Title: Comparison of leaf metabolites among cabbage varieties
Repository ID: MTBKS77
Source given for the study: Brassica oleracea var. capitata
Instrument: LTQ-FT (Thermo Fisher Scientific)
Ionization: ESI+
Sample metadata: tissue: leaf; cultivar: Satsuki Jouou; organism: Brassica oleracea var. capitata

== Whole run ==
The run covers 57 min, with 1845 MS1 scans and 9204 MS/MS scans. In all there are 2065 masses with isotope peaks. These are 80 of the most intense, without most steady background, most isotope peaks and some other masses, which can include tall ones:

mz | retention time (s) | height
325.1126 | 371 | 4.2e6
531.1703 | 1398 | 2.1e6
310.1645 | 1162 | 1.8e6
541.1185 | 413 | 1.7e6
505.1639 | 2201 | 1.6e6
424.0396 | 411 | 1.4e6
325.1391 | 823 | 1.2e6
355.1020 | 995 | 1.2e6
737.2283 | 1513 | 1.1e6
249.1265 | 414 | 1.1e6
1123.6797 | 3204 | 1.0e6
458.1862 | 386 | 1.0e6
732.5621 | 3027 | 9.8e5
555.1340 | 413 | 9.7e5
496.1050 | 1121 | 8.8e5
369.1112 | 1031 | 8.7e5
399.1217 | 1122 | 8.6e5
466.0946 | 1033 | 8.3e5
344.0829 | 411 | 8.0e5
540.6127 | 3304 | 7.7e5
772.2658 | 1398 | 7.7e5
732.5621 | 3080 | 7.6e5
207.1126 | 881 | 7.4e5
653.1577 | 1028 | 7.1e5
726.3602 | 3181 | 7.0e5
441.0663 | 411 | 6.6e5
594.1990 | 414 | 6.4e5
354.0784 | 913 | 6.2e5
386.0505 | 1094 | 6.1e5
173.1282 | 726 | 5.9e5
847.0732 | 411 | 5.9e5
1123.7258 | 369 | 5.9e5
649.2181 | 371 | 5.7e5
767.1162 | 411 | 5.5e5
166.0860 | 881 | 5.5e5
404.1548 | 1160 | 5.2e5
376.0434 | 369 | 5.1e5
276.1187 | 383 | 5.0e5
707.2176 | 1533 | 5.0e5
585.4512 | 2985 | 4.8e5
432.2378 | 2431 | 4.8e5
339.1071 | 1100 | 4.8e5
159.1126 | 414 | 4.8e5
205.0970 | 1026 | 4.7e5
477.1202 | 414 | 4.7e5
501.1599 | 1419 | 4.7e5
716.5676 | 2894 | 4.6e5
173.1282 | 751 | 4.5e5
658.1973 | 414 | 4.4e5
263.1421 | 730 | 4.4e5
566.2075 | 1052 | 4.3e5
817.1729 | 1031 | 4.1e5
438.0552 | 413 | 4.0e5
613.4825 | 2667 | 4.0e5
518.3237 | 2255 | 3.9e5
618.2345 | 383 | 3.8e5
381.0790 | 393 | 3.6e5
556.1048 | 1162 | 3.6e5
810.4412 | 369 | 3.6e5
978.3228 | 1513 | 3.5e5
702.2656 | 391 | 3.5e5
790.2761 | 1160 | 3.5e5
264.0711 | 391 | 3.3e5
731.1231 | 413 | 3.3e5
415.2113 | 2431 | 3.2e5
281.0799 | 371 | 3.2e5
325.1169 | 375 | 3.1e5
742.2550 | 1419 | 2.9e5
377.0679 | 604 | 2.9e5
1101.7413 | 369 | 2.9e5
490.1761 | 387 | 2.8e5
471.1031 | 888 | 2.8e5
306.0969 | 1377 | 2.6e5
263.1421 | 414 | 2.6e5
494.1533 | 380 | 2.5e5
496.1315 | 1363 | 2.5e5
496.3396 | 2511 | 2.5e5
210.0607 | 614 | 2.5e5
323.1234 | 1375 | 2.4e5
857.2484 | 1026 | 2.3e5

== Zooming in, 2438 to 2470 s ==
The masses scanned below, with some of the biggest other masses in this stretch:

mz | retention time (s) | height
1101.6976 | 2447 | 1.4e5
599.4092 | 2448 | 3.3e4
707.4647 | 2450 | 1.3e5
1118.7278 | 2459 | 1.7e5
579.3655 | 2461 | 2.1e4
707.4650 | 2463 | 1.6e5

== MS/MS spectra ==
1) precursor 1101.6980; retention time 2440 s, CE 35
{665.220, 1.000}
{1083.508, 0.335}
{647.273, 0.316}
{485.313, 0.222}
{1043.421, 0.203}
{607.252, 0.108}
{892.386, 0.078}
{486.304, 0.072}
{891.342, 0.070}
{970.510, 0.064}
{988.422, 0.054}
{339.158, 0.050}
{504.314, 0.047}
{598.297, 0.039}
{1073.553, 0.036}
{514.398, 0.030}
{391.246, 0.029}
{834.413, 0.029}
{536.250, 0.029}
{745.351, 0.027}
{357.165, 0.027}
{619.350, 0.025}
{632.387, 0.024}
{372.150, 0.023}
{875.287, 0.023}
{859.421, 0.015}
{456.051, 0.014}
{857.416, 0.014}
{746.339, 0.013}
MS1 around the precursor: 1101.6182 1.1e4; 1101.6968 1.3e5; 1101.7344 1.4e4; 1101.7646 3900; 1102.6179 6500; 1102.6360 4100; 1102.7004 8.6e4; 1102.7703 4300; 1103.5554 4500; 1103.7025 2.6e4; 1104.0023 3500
[M+H]+ of C60H92N8O11; a weak lead is Aureobasidin A, CCC(C)C1NC(=O)C2CCCN2C(=O)C(Cc2ccccc2)N(C)C(=O)C(Cc2ccccc2)NC(=O)C(C(C)C)N(C)C(=O)C(C(C)CC)OC(=O)C(C(C)(C)O)N(C)C(=O)C(CC(C)C)NC(=O)C(C(C)C)N(C)C1=O or something close to it. (p = 0.56).
Peak formulas, by exact mass: 665.220: C31H33N6O11+

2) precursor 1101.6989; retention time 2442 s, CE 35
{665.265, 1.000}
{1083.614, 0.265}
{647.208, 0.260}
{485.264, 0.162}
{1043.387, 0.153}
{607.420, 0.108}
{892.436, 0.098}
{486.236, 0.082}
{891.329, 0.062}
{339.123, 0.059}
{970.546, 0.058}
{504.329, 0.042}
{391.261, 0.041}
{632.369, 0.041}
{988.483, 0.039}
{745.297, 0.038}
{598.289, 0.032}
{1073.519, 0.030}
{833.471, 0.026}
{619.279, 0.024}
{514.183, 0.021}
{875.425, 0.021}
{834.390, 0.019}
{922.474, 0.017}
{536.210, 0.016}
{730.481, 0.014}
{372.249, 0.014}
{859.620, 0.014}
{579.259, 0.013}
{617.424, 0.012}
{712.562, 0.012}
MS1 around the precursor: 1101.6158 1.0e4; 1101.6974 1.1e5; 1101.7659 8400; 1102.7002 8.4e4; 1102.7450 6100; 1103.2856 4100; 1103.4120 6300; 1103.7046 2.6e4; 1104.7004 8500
[M+H]+ of C60H92N8O11; a weak lead is Aureobasidin A, CCC(C)C1NC(=O)C2CCCN2C(=O)C(Cc2ccccc2)N(C)C(=O)C(Cc2ccccc2)NC(=O)C(C(C)C)N(C)C(=O)C(C(C)CC)OC(=O)C(C(C)(C)O)N(C)C(=O)C(CC(C)C)NC(=O)C(C(C)C)N(C)C1=O or something close to it. This scan alone may not settle the call. (p = 0.52).
Peak formulas, by exact mass: 970.546: C54H76N5O11+; 647.208: C31H31N6O10+

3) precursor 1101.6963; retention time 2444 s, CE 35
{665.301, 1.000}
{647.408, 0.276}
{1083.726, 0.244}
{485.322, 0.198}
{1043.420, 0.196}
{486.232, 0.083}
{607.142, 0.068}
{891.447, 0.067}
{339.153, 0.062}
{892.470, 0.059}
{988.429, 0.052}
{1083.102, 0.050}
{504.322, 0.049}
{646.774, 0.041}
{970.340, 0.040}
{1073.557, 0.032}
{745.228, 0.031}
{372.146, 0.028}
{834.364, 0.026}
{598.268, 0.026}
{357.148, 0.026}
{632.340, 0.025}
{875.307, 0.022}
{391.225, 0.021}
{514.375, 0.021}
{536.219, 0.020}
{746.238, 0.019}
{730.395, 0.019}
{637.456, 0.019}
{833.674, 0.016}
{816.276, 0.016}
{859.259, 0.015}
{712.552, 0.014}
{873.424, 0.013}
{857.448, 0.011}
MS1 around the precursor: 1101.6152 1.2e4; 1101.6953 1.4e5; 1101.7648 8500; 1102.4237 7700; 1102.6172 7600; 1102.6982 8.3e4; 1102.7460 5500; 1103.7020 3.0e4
[M+H]+ of C60H92N8O11; a weak lead is Aureobasidin A, CCC(C)C1NC(=O)C2CCCN2C(=O)C(Cc2ccccc2)N(C)C(=O)C(Cc2ccccc2)NC(=O)C(C(C)C)N(C)C(=O)C(C(C)CC)OC(=O)C(C(C)(C)O)N(C)C(=O)C(CC(C)C)NC(=O)C(C(C)C)N(C)C1=O or something close to it. This scan alone may not settle the call. (p = 0.52).
Peak formulas, by exact mass: 607.142: C27H23N6O11+

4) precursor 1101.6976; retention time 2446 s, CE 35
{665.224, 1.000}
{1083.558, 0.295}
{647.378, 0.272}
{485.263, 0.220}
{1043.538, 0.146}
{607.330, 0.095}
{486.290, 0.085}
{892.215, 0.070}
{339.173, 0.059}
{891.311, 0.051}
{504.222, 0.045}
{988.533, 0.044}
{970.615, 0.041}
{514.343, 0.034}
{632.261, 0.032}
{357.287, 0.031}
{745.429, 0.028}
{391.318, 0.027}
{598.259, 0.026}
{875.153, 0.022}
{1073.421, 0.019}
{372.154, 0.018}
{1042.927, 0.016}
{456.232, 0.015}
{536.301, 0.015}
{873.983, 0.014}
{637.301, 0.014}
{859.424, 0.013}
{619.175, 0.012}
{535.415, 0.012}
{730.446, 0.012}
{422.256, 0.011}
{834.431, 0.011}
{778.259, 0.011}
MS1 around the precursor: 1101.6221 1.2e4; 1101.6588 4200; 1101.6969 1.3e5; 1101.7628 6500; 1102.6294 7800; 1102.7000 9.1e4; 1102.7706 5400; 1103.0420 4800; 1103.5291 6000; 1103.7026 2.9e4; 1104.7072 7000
[M+H]+ of C60H92N8O11; a weak lead is Aureobasidin A, CCC(C)C1NC(=O)C2CCCN2C(=O)C(Cc2ccccc2)N(C)C(=O)C(Cc2ccccc2)NC(=O)C(C(C)C)N(C)C(=O)C(C(C)CC)OC(=O)C(C(C)(C)O)N(C)C(=O)C(CC(C)C)NC(=O)C(C(C)C)N(C)C1=O or something close to it. (p = 0.56).
Peak formulas, by exact mass: 665.224: C31H33N6O11+

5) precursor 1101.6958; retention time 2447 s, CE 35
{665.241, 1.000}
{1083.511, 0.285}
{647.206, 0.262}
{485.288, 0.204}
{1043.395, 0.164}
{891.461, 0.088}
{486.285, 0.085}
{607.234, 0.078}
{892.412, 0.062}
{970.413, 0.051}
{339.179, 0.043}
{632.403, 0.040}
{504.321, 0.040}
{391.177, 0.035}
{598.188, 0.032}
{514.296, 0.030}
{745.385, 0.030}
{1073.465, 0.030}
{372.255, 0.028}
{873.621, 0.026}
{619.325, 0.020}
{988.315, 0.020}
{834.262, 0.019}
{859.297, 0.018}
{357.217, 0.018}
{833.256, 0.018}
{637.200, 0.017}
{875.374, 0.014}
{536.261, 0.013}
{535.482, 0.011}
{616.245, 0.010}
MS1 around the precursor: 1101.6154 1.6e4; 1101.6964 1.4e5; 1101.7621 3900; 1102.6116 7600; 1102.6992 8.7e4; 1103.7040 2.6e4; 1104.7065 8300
[M+H]+ of C60H92N8O11; a weak lead is Aureobasidin A, CCC(C)C1NC(=O)C2CCCN2C(=O)C(Cc2ccccc2)N(C)C(=O)C(Cc2ccccc2)NC(=O)C(C(C)C)N(C)C(=O)C(C(C)CC)OC(=O)C(C(C)(C)O)N(C)C(=O)C(CC(C)C)NC(=O)C(C(C)C)N(C)C1=O or something close to it. This scan alone may not settle the call. (p = 0.52).
Peak formulas, by exact mass: 891.461: C45H63N8O11+; 665.241: C33H37N4O11+; 647.206: C31H31N6O10+

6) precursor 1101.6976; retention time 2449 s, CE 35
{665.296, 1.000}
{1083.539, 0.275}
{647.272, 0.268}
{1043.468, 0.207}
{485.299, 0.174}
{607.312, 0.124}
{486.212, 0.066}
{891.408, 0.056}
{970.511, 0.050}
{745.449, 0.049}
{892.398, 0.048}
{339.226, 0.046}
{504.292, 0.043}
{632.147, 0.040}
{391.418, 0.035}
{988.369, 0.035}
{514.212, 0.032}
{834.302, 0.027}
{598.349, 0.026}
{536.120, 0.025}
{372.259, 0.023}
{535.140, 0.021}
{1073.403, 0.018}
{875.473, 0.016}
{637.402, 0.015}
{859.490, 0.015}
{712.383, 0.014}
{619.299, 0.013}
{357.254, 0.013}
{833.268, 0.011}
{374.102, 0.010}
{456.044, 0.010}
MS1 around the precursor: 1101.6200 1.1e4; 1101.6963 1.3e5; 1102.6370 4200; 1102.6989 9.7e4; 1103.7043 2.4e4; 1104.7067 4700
[M+H]+ of C60H92N8O11; a weak lead is Aureobasidin A, CCC(C)C1NC(=O)C2CCCN2C(=O)C(Cc2ccccc2)N(C)C(=O)C(Cc2ccccc2)NC(=O)C(C(C)C)N(C)C(=O)C(C(C)CC)OC(=O)C(C(C)(C)O)N(C)C(=O)C(CC(C)C)NC(=O)C(C(C)C)N(C)C1=O or something close to it. (p = 0.56)

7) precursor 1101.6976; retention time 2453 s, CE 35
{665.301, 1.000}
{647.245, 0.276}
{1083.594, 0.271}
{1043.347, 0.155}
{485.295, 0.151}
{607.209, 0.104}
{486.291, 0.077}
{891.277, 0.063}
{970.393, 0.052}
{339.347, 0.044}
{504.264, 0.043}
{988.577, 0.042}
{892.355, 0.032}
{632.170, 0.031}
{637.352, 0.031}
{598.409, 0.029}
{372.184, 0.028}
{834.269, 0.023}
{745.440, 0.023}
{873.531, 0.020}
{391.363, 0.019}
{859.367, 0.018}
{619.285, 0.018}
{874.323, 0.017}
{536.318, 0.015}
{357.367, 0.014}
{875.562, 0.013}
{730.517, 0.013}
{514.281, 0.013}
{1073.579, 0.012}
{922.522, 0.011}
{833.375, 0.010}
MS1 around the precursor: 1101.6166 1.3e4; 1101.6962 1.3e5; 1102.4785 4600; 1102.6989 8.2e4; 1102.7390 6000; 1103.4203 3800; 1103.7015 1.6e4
[M+H]+ of C60H92N8O11; a weak lead is Aureobasidin A, CCC(C)C1NC(=O)C2CCCN2C(=O)C(Cc2ccccc2)N(C)C(=O)C(Cc2ccccc2)NC(=O)C(C(C)C)N(C)C(=O)C(C(C)CC)OC(=O)C(C(C)(C)O)N(C)C(=O)C(CC(C)C)NC(=O)C(C(C)C)N(C)C1=O or something close to it. (p = 0.56).
Peak formulas, by exact mass: 988.577: C53H78N7O11+; 339.347: C20H43N4+

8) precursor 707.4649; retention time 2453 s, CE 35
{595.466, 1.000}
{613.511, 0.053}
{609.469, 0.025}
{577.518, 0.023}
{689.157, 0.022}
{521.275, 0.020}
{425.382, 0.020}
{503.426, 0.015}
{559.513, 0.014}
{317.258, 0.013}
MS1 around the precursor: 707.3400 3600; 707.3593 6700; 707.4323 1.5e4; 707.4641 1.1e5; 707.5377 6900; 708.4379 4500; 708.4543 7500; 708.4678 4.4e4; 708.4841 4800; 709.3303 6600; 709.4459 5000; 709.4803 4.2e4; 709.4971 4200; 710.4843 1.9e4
Best ion formula, uncertain: C40H68O8P+. (p = 0.57).
Possible structures for C40H67O8P [M+H]+ (probability): CCC=CCC=CCC=CCC=CCC=CCCCCCC(=O)OC(COC(=O)CCCCCCCC=CCCCC)COP(=O)(O)OC, p=0.16; CCC=CCC=CCC=CCC=CCCCCCCC(=O)OC(COC(=O)CCCCCCCC=CCC=CCCC)COP(=O)(O)OC, p=0.07; CCC=CCC=CCC=CCCCCCCCCCC(=O)OC(COC(=O)CCCCCC=CCC=CCC=CCC)COP(=O)(O)OC, p=0.06; CCC=CCC=CCC=CCCCCCCCC(=O)OCC(COP(=O)(O)OC)OC(=O)CCCCCCCC=CCC=CCC=CCC, p=0.05; CCC=CCC=CCC=CCC=CCCCCC(=O)OC(COC(=O)CCCCCCCC=CCC=CCCCCC)COP(=O)(O)OC, p=0.05; something else, p=0.61

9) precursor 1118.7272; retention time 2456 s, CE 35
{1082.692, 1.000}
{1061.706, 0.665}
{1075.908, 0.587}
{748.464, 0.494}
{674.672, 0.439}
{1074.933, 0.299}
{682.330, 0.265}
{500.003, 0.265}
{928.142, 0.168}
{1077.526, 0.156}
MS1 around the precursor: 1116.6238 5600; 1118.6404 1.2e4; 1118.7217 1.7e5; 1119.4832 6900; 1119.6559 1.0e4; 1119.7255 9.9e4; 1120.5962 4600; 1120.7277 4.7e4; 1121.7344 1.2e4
[M+NH4]+ of C60H92N8O11; a weak lead is Aureobasidin A, CCC(C)C1NC(=O)C2CCCN2C(=O)C(Cc2ccccc2)N(C)C(=O)C(Cc2ccccc2)NC(=O)C(C(C)C)N(C)C(=O)C(C(C)CC)OC(=O)C(C(C)(C)O)N(C)C(=O)C(CC(C)C)NC(=O)C(C(C)C)N(C)C1=O or something close to it. This ion alone may not settle the call. (p = 0.50).
Peak formulas, by exact mass: 1082.692: C60H92N9O9+ (2 H2O lost); 1061.706: C58H93N8O10+ (C2H3NO lost)

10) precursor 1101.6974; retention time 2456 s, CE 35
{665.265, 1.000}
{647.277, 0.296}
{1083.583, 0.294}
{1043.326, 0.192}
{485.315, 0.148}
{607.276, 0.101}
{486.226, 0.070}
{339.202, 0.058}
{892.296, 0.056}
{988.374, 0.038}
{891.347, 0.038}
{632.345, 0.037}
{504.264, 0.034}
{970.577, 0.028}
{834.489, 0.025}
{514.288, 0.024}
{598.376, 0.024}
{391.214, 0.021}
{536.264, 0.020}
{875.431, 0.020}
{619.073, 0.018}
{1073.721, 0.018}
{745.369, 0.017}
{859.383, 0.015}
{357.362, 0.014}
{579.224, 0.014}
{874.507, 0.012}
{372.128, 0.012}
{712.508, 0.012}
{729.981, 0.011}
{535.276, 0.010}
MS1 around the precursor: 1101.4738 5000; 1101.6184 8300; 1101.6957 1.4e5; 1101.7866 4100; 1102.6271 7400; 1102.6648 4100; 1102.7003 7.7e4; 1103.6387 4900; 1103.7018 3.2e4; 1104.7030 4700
[M+H]+ of C60H92N8O11; a weak lead is Aureobasidin A, CCC(C)C1NC(=O)C2CCCN2C(=O)C(Cc2ccccc2)N(C)C(=O)C(Cc2ccccc2)NC(=O)C(C(C)C)N(C)C(=O)C(C(C)CC)OC(=O)C(C(C)(C)O)N(C)C(=O)C(CC(C)C)NC(=O)C(C(C)C)N(C)C1=O or something close to it. (p = 0.56)

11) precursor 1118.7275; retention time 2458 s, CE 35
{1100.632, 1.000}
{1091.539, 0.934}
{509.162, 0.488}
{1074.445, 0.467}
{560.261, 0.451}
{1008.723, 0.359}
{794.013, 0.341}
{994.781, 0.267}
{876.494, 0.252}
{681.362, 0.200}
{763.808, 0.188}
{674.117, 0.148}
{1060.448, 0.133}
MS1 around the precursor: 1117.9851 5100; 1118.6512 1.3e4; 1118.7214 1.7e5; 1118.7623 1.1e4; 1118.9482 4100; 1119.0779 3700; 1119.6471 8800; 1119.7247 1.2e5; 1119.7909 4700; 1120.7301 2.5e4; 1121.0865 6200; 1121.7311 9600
Best ion formula, uncertain: C60H96N9O11+. This ion alone may not settle the call. Some main peaks are unassigned, so the spectrum may be mixed.

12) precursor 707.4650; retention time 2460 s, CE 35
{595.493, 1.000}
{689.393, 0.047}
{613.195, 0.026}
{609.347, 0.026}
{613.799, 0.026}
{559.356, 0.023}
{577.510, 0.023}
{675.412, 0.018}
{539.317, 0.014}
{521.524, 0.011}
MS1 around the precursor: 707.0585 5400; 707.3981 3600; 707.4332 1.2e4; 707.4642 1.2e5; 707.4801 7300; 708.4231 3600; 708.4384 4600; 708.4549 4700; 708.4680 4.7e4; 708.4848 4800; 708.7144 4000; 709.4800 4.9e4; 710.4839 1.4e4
Best ion formula, uncertain: C38H69NaO8P+. This ion alone may not settle the call.

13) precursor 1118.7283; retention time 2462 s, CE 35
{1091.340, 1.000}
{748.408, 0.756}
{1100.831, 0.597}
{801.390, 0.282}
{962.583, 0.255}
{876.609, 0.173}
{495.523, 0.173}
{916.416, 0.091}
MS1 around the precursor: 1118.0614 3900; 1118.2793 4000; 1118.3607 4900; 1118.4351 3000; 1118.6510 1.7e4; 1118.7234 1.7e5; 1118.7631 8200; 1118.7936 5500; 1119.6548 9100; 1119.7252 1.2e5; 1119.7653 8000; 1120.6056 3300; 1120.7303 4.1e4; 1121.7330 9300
Best ion formula, uncertain: C60H96N9O11+. This ion alone may not settle the call. (p = 0.75).
Peak formulas, by exact mass: 801.390: C45H57N2O11+; 495.523: C32H67N2O+

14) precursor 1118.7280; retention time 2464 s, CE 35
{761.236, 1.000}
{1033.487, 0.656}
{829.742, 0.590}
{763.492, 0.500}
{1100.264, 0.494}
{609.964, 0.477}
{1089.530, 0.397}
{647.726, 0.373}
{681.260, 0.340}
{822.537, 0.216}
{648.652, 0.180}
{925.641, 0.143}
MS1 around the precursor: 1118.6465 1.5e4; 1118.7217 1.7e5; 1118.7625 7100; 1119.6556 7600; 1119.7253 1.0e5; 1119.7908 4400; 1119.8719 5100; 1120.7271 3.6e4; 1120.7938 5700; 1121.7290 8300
Best ion formula, uncertain: C60H96N9O11+. This ion alone may not settle the call. Some main peaks are unassigned, so the spectrum may be mixed.

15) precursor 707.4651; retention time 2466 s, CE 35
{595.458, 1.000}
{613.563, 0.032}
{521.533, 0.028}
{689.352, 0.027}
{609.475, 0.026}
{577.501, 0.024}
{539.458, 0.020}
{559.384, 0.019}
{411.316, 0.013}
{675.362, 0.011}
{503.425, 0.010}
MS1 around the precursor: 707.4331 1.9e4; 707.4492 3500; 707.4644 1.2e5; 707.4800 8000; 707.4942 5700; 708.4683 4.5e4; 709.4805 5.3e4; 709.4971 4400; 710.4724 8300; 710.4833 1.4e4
Best ion formula, uncertain: C38H69NaO8P+. This ion alone may not settle the call.

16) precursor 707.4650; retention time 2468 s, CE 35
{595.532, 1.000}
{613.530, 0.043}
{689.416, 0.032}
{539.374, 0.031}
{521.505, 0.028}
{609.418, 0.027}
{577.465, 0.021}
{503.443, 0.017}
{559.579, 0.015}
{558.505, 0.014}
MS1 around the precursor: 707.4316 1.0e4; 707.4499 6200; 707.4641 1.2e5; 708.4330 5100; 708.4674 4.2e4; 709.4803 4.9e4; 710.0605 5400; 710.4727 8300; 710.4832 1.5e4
Best ion formula, uncertain: C38H69NaO8P+. This ion alone may not settle the call. Some main peaks are unassigned, so the spectrum may be mixed.

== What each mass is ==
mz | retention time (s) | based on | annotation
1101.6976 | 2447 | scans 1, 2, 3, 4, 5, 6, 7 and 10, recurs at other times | tentatively Aureobasidin A or an isomer, C60H92N8O11 [M+H]+ (perhaps background, or a peak's tail)
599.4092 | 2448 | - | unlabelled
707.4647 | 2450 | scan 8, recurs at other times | tentatively C40H68O8P+ (perhaps background, or a peak's tail)
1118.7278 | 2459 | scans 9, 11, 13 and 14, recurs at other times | tentatively Aureobasidin A or an isomer, C60H92N8O11 [M+NH4]+ (perhaps background, or a peak's tail)
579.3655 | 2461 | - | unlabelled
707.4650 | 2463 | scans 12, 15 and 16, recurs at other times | tentatively C38H69NaO8P+ (perhaps background, or a peak's tail)